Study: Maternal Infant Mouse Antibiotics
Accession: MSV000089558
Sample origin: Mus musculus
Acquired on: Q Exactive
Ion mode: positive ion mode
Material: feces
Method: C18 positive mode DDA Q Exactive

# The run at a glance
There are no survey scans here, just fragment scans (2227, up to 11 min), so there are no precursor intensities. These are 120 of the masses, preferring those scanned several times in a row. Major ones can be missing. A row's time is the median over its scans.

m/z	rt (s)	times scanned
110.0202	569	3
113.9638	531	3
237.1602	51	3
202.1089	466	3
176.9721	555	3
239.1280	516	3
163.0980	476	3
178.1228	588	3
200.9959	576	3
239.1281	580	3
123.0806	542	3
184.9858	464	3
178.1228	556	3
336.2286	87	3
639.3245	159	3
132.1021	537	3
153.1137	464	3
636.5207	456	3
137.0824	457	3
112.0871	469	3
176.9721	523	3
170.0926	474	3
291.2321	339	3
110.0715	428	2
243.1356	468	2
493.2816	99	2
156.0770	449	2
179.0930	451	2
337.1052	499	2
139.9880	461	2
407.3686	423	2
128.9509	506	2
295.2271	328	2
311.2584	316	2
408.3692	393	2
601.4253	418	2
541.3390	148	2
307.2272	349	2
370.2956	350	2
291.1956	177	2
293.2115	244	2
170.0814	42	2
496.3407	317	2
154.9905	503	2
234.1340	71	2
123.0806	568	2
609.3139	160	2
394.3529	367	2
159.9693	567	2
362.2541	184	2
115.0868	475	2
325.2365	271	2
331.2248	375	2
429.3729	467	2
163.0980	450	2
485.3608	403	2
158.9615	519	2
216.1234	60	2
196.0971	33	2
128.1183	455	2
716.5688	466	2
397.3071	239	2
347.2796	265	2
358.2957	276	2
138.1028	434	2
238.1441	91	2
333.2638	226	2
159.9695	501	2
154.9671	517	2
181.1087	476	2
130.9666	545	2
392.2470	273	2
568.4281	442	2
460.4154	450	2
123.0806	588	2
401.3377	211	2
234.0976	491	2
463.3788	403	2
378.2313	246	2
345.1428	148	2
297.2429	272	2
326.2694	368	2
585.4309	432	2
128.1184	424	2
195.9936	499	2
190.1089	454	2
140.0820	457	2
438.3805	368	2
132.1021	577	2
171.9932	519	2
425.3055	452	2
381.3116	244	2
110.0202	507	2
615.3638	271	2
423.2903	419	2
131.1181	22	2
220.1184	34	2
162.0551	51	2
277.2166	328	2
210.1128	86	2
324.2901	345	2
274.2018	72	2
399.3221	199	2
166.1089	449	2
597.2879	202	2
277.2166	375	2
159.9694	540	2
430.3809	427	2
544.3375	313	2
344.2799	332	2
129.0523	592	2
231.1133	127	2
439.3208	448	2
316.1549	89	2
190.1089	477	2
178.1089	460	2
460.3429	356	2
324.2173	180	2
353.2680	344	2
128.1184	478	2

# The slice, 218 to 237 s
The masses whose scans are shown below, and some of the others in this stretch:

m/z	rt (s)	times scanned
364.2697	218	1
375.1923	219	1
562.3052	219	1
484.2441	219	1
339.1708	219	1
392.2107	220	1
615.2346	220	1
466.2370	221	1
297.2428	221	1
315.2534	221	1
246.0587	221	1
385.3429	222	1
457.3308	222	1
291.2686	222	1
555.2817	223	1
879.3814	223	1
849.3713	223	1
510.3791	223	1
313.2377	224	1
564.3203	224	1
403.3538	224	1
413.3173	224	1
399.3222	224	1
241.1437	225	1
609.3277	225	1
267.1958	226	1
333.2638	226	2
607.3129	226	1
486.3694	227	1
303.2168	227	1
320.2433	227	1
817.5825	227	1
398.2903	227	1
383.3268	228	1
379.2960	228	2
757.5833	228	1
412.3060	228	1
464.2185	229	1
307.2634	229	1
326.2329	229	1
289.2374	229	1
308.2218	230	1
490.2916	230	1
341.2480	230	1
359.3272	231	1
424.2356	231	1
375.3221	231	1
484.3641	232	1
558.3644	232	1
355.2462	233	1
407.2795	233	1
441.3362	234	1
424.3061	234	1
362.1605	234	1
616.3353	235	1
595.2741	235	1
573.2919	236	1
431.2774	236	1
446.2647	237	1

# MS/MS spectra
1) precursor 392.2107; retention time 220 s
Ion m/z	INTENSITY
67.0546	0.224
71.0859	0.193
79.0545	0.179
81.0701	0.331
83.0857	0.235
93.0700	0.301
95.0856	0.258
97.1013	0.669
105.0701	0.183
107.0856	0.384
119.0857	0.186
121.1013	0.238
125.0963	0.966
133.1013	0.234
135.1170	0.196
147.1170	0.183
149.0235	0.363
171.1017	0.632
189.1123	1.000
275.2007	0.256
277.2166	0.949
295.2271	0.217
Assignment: Tentative composition C18H34NO6S+. This scan alone may not settle the call. Estimated probability 0.72.

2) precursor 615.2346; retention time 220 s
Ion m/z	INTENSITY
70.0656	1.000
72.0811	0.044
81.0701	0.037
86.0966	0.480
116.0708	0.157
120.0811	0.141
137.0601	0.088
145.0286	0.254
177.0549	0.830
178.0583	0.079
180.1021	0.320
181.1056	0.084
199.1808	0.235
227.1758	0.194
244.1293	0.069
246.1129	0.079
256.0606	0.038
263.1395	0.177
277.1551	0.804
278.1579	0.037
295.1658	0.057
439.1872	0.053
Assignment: Tentative composition C34H35N2O9+. This scan alone may not settle the call. Estimated probability 0.76.

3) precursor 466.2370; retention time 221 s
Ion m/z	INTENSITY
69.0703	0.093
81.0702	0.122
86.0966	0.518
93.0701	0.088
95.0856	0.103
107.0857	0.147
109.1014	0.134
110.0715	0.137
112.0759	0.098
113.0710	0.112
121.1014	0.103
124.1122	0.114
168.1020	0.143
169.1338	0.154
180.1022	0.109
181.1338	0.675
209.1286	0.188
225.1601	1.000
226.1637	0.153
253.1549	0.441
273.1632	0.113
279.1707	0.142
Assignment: Small ions: 169.1338 C9H17N2O+, 110.0715 C5H8N3+, 109.1014 C8H13+, 107.0857 C8H11+, 86.0966 C5H12N+. Commonly read as 86.0966 (leucine or isoleucine immonium), though other structures fit. Formula candidates: C23H36N3O5S+ 0.47. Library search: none.

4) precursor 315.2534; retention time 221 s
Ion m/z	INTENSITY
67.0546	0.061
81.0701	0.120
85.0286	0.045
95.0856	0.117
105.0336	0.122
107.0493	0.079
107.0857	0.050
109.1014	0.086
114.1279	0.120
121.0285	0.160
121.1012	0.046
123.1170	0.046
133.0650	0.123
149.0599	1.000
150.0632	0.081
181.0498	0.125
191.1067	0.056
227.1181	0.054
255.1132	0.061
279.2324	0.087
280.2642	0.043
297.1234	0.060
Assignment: Tentative composition C18H35O4+.

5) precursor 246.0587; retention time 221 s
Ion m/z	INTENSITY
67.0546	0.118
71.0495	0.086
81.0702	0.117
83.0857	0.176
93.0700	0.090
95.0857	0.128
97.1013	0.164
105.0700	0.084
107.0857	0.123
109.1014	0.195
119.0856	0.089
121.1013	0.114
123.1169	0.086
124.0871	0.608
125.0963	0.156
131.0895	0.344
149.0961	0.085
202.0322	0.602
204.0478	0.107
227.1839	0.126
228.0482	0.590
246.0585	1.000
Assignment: Mass differences fit H2O to 228.0482, C2H2O to 204.0478. Ion formula C13H12NO2S+; adduct and structure open. This scan alone may not settle the call.

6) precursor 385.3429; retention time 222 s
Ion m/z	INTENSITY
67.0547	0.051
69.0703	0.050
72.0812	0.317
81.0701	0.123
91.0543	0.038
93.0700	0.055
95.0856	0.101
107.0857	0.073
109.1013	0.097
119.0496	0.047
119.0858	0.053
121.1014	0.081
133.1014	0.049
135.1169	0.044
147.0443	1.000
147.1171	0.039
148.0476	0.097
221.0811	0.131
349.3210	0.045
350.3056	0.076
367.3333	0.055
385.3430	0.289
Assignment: Tentative composition C22H45N2O3+. This ion alone may not settle the call.

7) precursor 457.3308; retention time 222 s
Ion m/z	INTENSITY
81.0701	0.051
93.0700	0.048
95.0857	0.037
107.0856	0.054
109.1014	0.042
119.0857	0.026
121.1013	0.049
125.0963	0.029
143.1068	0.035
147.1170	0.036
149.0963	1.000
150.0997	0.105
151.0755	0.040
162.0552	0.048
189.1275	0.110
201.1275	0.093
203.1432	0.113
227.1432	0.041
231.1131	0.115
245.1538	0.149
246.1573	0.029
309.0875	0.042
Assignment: Fragment formulas: 245.1538 C16H21O2+, 203.1432 C14H19O+, 201.1275 C14H17O+, 189.1275 C13H17O+, 149.0963 C10H13O+, 107.0856 C8H11+. Tentative composition C29H45O4+. Estimated probability 0.78.

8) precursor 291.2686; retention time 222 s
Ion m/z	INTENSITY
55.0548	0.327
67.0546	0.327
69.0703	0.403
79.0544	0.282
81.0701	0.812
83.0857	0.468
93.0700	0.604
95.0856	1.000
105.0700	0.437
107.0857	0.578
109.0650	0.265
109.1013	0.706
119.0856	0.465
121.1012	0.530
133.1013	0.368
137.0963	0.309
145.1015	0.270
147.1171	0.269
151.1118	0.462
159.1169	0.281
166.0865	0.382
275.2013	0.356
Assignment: Assigned product ions: 109.1013 C8H13+, 95.0856 C7H11+, 81.0701 C6H9+. C20H35O+; most likely C20H34O as [M+H]+. No structure assigned. Estimated probability 0.86.
Candidates for C20H34O [M+H]+, with the chance of each: Geranyl-linalool, C=CC(C)(O)CCC=C(C)CCC=C(C)CCC=C(C)C: 0.15 | not listed: 0.85

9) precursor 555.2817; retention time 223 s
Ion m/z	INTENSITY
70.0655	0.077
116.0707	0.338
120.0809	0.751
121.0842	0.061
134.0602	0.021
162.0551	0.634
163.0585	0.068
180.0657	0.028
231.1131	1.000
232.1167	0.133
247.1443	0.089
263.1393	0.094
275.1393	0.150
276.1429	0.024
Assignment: Tentative composition C29H39N4O7+. Estimated probability 0.87.

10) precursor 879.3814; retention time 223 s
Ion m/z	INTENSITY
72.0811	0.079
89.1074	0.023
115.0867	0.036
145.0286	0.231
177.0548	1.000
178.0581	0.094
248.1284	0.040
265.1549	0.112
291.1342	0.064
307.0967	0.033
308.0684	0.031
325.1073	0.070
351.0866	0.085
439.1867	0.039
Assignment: Tentative composition C48H55N4O12+. Estimated probability 0.89.

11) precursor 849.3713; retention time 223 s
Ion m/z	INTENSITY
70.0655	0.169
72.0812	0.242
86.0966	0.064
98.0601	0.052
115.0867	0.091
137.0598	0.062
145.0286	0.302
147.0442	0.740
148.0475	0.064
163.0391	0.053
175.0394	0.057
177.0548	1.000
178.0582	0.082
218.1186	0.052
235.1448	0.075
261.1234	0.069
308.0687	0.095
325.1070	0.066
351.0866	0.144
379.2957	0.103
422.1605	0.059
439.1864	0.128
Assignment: Tentative composition C47H53N4O11+. Estimated probability 0.77.

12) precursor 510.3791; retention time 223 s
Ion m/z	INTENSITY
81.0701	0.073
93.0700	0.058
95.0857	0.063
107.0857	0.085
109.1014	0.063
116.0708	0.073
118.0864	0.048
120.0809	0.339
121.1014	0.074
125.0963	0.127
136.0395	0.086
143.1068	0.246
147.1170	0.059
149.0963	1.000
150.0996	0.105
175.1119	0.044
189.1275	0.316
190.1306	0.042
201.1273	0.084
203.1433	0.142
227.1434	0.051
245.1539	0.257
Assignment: Assigned ions: 245.1539 C16H21O2+, 203.1433 C14H19O+, 189.1275 C13H17O+, 149.0963 C10H13O+, 143.1068 C8H15O2+, 125.0963 C8H13O+. Tentative composition C29H52NO6+. Estimated probability 0.78.

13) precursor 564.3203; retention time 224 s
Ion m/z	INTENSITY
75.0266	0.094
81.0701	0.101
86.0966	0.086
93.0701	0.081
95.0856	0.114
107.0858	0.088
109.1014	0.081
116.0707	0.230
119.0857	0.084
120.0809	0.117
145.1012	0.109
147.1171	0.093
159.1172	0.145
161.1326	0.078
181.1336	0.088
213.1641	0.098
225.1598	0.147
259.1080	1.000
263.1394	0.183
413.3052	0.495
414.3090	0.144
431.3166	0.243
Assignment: Ion formula C27H50NO9S+; adduct and structure open. This scan alone may not settle the call.

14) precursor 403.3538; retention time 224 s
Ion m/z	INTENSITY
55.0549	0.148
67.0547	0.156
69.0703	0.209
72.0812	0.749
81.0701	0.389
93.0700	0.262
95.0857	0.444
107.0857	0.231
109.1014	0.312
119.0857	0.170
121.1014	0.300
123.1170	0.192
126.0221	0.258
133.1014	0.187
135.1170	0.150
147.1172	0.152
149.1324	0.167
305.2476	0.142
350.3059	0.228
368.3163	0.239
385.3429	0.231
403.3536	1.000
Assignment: Ion formula C22H47N2O4+; adduct and structure open. Estimated probability 0.98.

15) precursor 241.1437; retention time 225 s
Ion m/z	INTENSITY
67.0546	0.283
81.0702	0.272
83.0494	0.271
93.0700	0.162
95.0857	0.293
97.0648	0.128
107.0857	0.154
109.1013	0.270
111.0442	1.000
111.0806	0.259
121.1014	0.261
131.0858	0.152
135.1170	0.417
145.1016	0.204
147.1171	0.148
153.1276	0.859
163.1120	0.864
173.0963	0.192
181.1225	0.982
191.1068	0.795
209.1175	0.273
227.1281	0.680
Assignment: Mass differences fit CH4O to 209.1175, C2H4O2 to 181.1225, C5H8O4 to 109.1013, C6H10O4 to 95.0857. C13H21O4+; most likely C13H20O4 as [M+H]+. No structure assigned. Estimated probability 0.71.
Candidates for C13H20O4 [M+H]+, with the chance of each: methyl 7-(3-hydroxy-5-oxocyclopenten-1-yl)heptanoate, COC(=O)CCCCCCC1=CC(O)CC1=O: 0.09 | methyl 7-(2,5-dioxocyclopentyl)heptanoate, COC(=O)CCCCCCC1C(=O)CCC1=O: 0.09 | methyl 7-(2-methyl-5-oxo-2H-furan-4-yl)heptanoate, COC(=O)CCCCCCC1=CC(C)OC1=O: 0.04 | methyl 7-(4-hydroxy-5-oxocyclopenten-1-yl)heptanoate, COC(=O)CCCCCCC1=CCC(O)C1=O: 0.04 | not listed: 0.74

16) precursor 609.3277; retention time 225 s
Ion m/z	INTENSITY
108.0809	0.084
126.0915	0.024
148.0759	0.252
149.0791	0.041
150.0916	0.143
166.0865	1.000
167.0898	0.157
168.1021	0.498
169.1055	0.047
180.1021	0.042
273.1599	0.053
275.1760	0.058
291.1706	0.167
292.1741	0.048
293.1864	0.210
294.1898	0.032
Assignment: Peaks explained: 168.1021 C9H14NO2+, 166.0865 C9H12NO2+. Ion formula C33H45N4O7+; adduct and structure open. Estimated probability 0.96.

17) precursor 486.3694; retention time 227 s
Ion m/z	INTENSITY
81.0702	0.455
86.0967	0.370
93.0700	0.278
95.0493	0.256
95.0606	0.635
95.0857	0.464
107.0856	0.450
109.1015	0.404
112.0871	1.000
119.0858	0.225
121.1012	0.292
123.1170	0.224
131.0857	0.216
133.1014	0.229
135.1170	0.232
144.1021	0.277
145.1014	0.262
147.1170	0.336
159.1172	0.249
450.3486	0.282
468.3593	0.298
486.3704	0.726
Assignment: C29H48N3O3+; most likely C29H47N3O3 as [M+H]+. No structure assigned. Estimated probability 0.74.

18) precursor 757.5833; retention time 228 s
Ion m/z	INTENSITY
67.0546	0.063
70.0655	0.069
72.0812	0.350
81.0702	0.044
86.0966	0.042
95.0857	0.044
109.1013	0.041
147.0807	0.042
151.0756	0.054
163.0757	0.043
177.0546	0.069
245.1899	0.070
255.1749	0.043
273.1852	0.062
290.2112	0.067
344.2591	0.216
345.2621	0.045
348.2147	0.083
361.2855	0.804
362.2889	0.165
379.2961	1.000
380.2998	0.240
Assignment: Tentative composition C44H77N4O6+. Estimated probability 0.58.

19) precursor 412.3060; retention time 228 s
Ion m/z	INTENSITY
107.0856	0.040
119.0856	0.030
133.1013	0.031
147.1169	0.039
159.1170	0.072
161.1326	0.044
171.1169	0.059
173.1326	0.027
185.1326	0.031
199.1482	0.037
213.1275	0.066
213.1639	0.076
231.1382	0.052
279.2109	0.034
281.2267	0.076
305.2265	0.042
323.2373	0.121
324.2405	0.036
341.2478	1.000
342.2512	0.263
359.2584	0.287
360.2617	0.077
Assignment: Assigned ions: 359.2584 C23H35O3+, 341.2478 C23H33O2+, 323.2373 C23H31O+, 281.2267 C21H29+, 213.1639 C16H21+, 159.1170 C12H15+. [M+NH4]+ of C23H38O5; best candidate, uncertain: Norcholic acid, CC(CC(=O)O)C1CCC2C3C(O)CC4CC(O)CCC4(C)C3CC(O)C12C. Estimated probability 0.53.
Candidates for C23H38O5 [M+NH4]+, with the chance of each: Norcholic acid, CC(CC(=O)O)C1CCC2C3C(O)CC4CC(O)CCC4(C)C3CC(O)C12C: 0.53 | CC(CCC(=O)O)C1CCC2C1C(O)CC1C2C(O)CC2CC(O)CCC21C: 0.08 | CC(CCC(=O)O)C1CCC2C3C(O)CC4CC(O)CCC4C3CC(O)C12C: 0.05 | Noravicholic acid, CC(CC(=O)O)C1C(O)CC2C3C(O)CC4CC(O)CCC4(C)C3CCC21C: 0.04 | CC(CCC(=O)O)C1C(O)CC2C1CCC1C2C(O)CC2CC(O)CCC21C: 0.04 | not listed: 0.26

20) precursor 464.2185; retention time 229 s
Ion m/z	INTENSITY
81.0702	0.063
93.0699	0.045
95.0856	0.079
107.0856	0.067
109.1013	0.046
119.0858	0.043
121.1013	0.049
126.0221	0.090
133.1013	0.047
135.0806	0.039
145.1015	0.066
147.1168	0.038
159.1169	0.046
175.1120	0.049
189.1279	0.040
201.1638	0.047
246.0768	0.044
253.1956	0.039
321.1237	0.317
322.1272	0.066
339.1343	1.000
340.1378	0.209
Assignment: Tentative composition C26H30N3O5+. Estimated probability 0.70.

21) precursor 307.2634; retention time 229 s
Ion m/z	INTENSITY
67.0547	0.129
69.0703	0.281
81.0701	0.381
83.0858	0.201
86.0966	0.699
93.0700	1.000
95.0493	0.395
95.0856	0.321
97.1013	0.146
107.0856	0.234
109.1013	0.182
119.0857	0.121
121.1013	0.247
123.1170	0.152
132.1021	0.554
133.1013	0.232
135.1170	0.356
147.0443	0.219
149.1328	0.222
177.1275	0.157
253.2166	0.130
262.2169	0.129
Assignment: Small ions: 95.0856 C7H11+, 95.0493 C6H7O+, 93.0700 C7H9+, 86.0966 C5H12N+, 81.0701 C6H9+. Commonly read as 86.0966 (leucine or isoleucine immonium), though other structures fit. No formula scored well. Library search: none.

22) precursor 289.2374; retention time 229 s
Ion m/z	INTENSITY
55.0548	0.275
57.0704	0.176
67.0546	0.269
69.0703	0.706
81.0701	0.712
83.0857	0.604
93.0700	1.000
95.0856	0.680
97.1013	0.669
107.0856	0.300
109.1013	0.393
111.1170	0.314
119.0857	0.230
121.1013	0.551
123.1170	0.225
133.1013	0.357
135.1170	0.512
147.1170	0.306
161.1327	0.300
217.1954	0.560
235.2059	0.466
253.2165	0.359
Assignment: Mass differences fit 2 H2O to 253.2165, 3 H2O to 235.2059. C16H33O4+; most likely C16H32O4 as [M+H]+. No structure assigned. Estimated probability 1.00. Class: Fatty Acyls.
Candidates for C16H32O4 [M+H]+, with the chance of each: 10,16-dihydroxyhexadecanoic acid, O=C(O)CCCCCCCCC(O)CCCCCCO: 0.13 | 9,16-dihydroxy-palmitic acid, O=C(O)CCCCCCCC(O)CCCCCCCO: 0.05 | 11,16-dihydroxyhexadecanoic acid, O=C(O)CCCCCCCCCC(O)CCCCCO: 0.03 | not listed: 0.79

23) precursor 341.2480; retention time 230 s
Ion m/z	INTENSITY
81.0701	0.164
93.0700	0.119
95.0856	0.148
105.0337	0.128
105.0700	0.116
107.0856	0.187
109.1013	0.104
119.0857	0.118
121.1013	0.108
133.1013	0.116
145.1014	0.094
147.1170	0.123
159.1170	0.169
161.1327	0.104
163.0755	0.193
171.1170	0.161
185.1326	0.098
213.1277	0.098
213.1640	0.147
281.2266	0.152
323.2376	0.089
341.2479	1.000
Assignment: Mass differences fit H2O to 323.2376, C2H4O2 to 281.2266. Assigned ions: 163.0755 C10H11O2+, 107.0856 C8H11+. C23H33O2+; most likely C23H36O4 as [M+H-2H2O]+. No structure assigned. Estimated probability 0.84.
Candidates for C23H36O4 [M+H-2H2O]+, with the chance of each: CC(CC(=O)O)C1CCC2C3C=CC4CC(O)CCC4(C)C3CC(O)C12C: 0.08 | CC(CC(=O)O)C1C=CC2C3C(O)CC4CC(O)CCC4(C)C3CCC12C (in silico): 0.03 | not listed: 0.89

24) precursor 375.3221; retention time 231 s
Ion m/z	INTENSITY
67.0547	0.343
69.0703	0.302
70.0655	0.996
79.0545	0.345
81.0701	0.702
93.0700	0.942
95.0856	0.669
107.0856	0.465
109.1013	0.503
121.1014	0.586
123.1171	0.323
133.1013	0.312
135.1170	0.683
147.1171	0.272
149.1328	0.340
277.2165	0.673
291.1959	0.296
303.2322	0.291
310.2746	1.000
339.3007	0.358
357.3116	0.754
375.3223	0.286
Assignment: Tentative composition C20H43N2O4+. Estimated probability 0.74.

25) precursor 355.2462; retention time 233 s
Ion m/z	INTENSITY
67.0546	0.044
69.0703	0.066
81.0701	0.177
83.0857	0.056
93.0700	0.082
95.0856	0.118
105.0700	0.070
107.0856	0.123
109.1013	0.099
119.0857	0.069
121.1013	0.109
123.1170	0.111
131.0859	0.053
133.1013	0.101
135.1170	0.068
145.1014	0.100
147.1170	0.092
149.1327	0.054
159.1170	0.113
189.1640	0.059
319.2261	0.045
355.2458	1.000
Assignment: C18H36NaO5+; most likely C18H36O5 as [M+Na]+. No structure assigned. This ion alone may not settle the call. Estimated probability 0.92.

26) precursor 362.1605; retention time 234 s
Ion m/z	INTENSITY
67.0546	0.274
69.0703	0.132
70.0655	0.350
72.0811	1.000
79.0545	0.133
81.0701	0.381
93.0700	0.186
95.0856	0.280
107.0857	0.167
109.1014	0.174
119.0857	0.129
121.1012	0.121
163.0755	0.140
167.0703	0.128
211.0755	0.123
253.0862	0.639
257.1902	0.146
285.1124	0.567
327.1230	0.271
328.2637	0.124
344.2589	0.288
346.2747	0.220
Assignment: Ion formula C19H24NO6+; adduct and structure open. Estimated probability 0.92.

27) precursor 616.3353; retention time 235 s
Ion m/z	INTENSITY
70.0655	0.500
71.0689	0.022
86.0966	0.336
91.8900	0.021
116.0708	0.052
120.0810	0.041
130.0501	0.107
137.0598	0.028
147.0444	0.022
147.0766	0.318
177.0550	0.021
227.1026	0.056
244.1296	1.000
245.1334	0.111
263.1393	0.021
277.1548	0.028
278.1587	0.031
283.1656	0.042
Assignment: Small ions: 147.0766 C5H11N2O3+, 130.0501 C5H8NO3+, 116.0708 C5H10NO2+, 86.0966 C5H12N+, 70.0655 C4H8N+. Commonly read as 86.0966 (leucine or isoleucine immonium), 70.0655 (proline immonium), though other structures fit. No formula scored well. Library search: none.

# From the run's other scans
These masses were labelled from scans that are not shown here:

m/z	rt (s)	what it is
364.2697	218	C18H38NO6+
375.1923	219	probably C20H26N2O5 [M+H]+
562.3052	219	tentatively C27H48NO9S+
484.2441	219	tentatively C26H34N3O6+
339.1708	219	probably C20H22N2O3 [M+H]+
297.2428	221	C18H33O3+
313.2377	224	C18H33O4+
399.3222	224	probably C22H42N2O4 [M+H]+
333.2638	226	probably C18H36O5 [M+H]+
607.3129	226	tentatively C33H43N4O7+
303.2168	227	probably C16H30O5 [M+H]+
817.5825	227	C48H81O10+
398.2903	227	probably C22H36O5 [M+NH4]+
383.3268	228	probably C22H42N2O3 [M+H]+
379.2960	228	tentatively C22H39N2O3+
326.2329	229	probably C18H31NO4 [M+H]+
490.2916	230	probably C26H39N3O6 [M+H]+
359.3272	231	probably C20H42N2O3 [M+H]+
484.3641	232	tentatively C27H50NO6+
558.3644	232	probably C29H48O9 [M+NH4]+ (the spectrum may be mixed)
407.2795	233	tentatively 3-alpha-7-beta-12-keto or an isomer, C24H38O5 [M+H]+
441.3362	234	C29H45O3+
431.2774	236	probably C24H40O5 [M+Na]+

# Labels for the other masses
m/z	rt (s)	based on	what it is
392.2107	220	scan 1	tentatively C18H34NO6S+
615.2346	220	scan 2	tentatively C34H35N2O9+
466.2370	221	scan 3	unassigned
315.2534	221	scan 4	tentatively C18H35O4+
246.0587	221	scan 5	probably C13H12NO2S+
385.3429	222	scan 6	tentatively C22H45N2O3+
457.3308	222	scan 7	tentatively C29H45O4+
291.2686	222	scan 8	probably C20H34O [M+H]+
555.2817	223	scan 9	tentatively C29H39N4O7+
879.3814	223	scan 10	tentatively C48H55N4O12+
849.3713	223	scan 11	tentatively C47H53N4O11+
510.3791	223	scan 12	tentatively C29H52NO6+
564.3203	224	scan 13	probably C27H50NO9S+
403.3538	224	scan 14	C22H47N2O4+
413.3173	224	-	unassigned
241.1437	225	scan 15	probably C13H20O4 [M+H]+
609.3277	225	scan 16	C33H45N4O7+
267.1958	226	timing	probably [M+H-2H2O]+ of the molecule that gives 303.2168 (C16H30O5)
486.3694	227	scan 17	probably C29H47N3O3 [M+H]+
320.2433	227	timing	probably [M+NH4]+ of the molecule that gives 303.2168 (C16H30O5)
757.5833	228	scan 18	tentatively C44H77N4O6+
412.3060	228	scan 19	tentatively Norcholic acid, C23H38O5 [M+NH4]+
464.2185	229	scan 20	tentatively C26H30N3O5+
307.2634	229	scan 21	unassigned
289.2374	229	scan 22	probably C16H32O4 [M+H]+
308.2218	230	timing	probably [M+H-H2O]+ of the molecule that gives 326.2329 (C18H31NO4)
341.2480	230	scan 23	probably C23H36O4 [M+H-2H2O]+
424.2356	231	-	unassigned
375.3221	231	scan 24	tentatively C20H43N2O4+
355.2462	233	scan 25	probably C18H36O5 [M+Na]+
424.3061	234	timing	probably [M+NH4]+ of the molecule that gives 407.2795 (tentatively 3-alpha-7-beta-12-keto or an isomer)
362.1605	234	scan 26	C19H24NO6+
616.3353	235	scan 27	unassigned
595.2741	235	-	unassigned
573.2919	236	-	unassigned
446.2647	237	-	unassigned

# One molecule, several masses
- At 227 s, 3 masses probably come from one molecule, C16H30O5: 303.2168 [M+H]+, 320.2433 [M+NH4]+ and 267.1958 [M+H-2H2O]+.
- At 229 s, 2 masses probably come from one molecule, C18H31NO4: 326.2329 [M+H]+ and 308.2218 [M+H-H2O]+.
- At 233 s, 2 masses probably come from one molecule, tentatively 3-alpha-7-beta-12-keto or an isomer (C24H38O5): 407.2795 [M+H]+ and 424.3061 [M+NH4]+.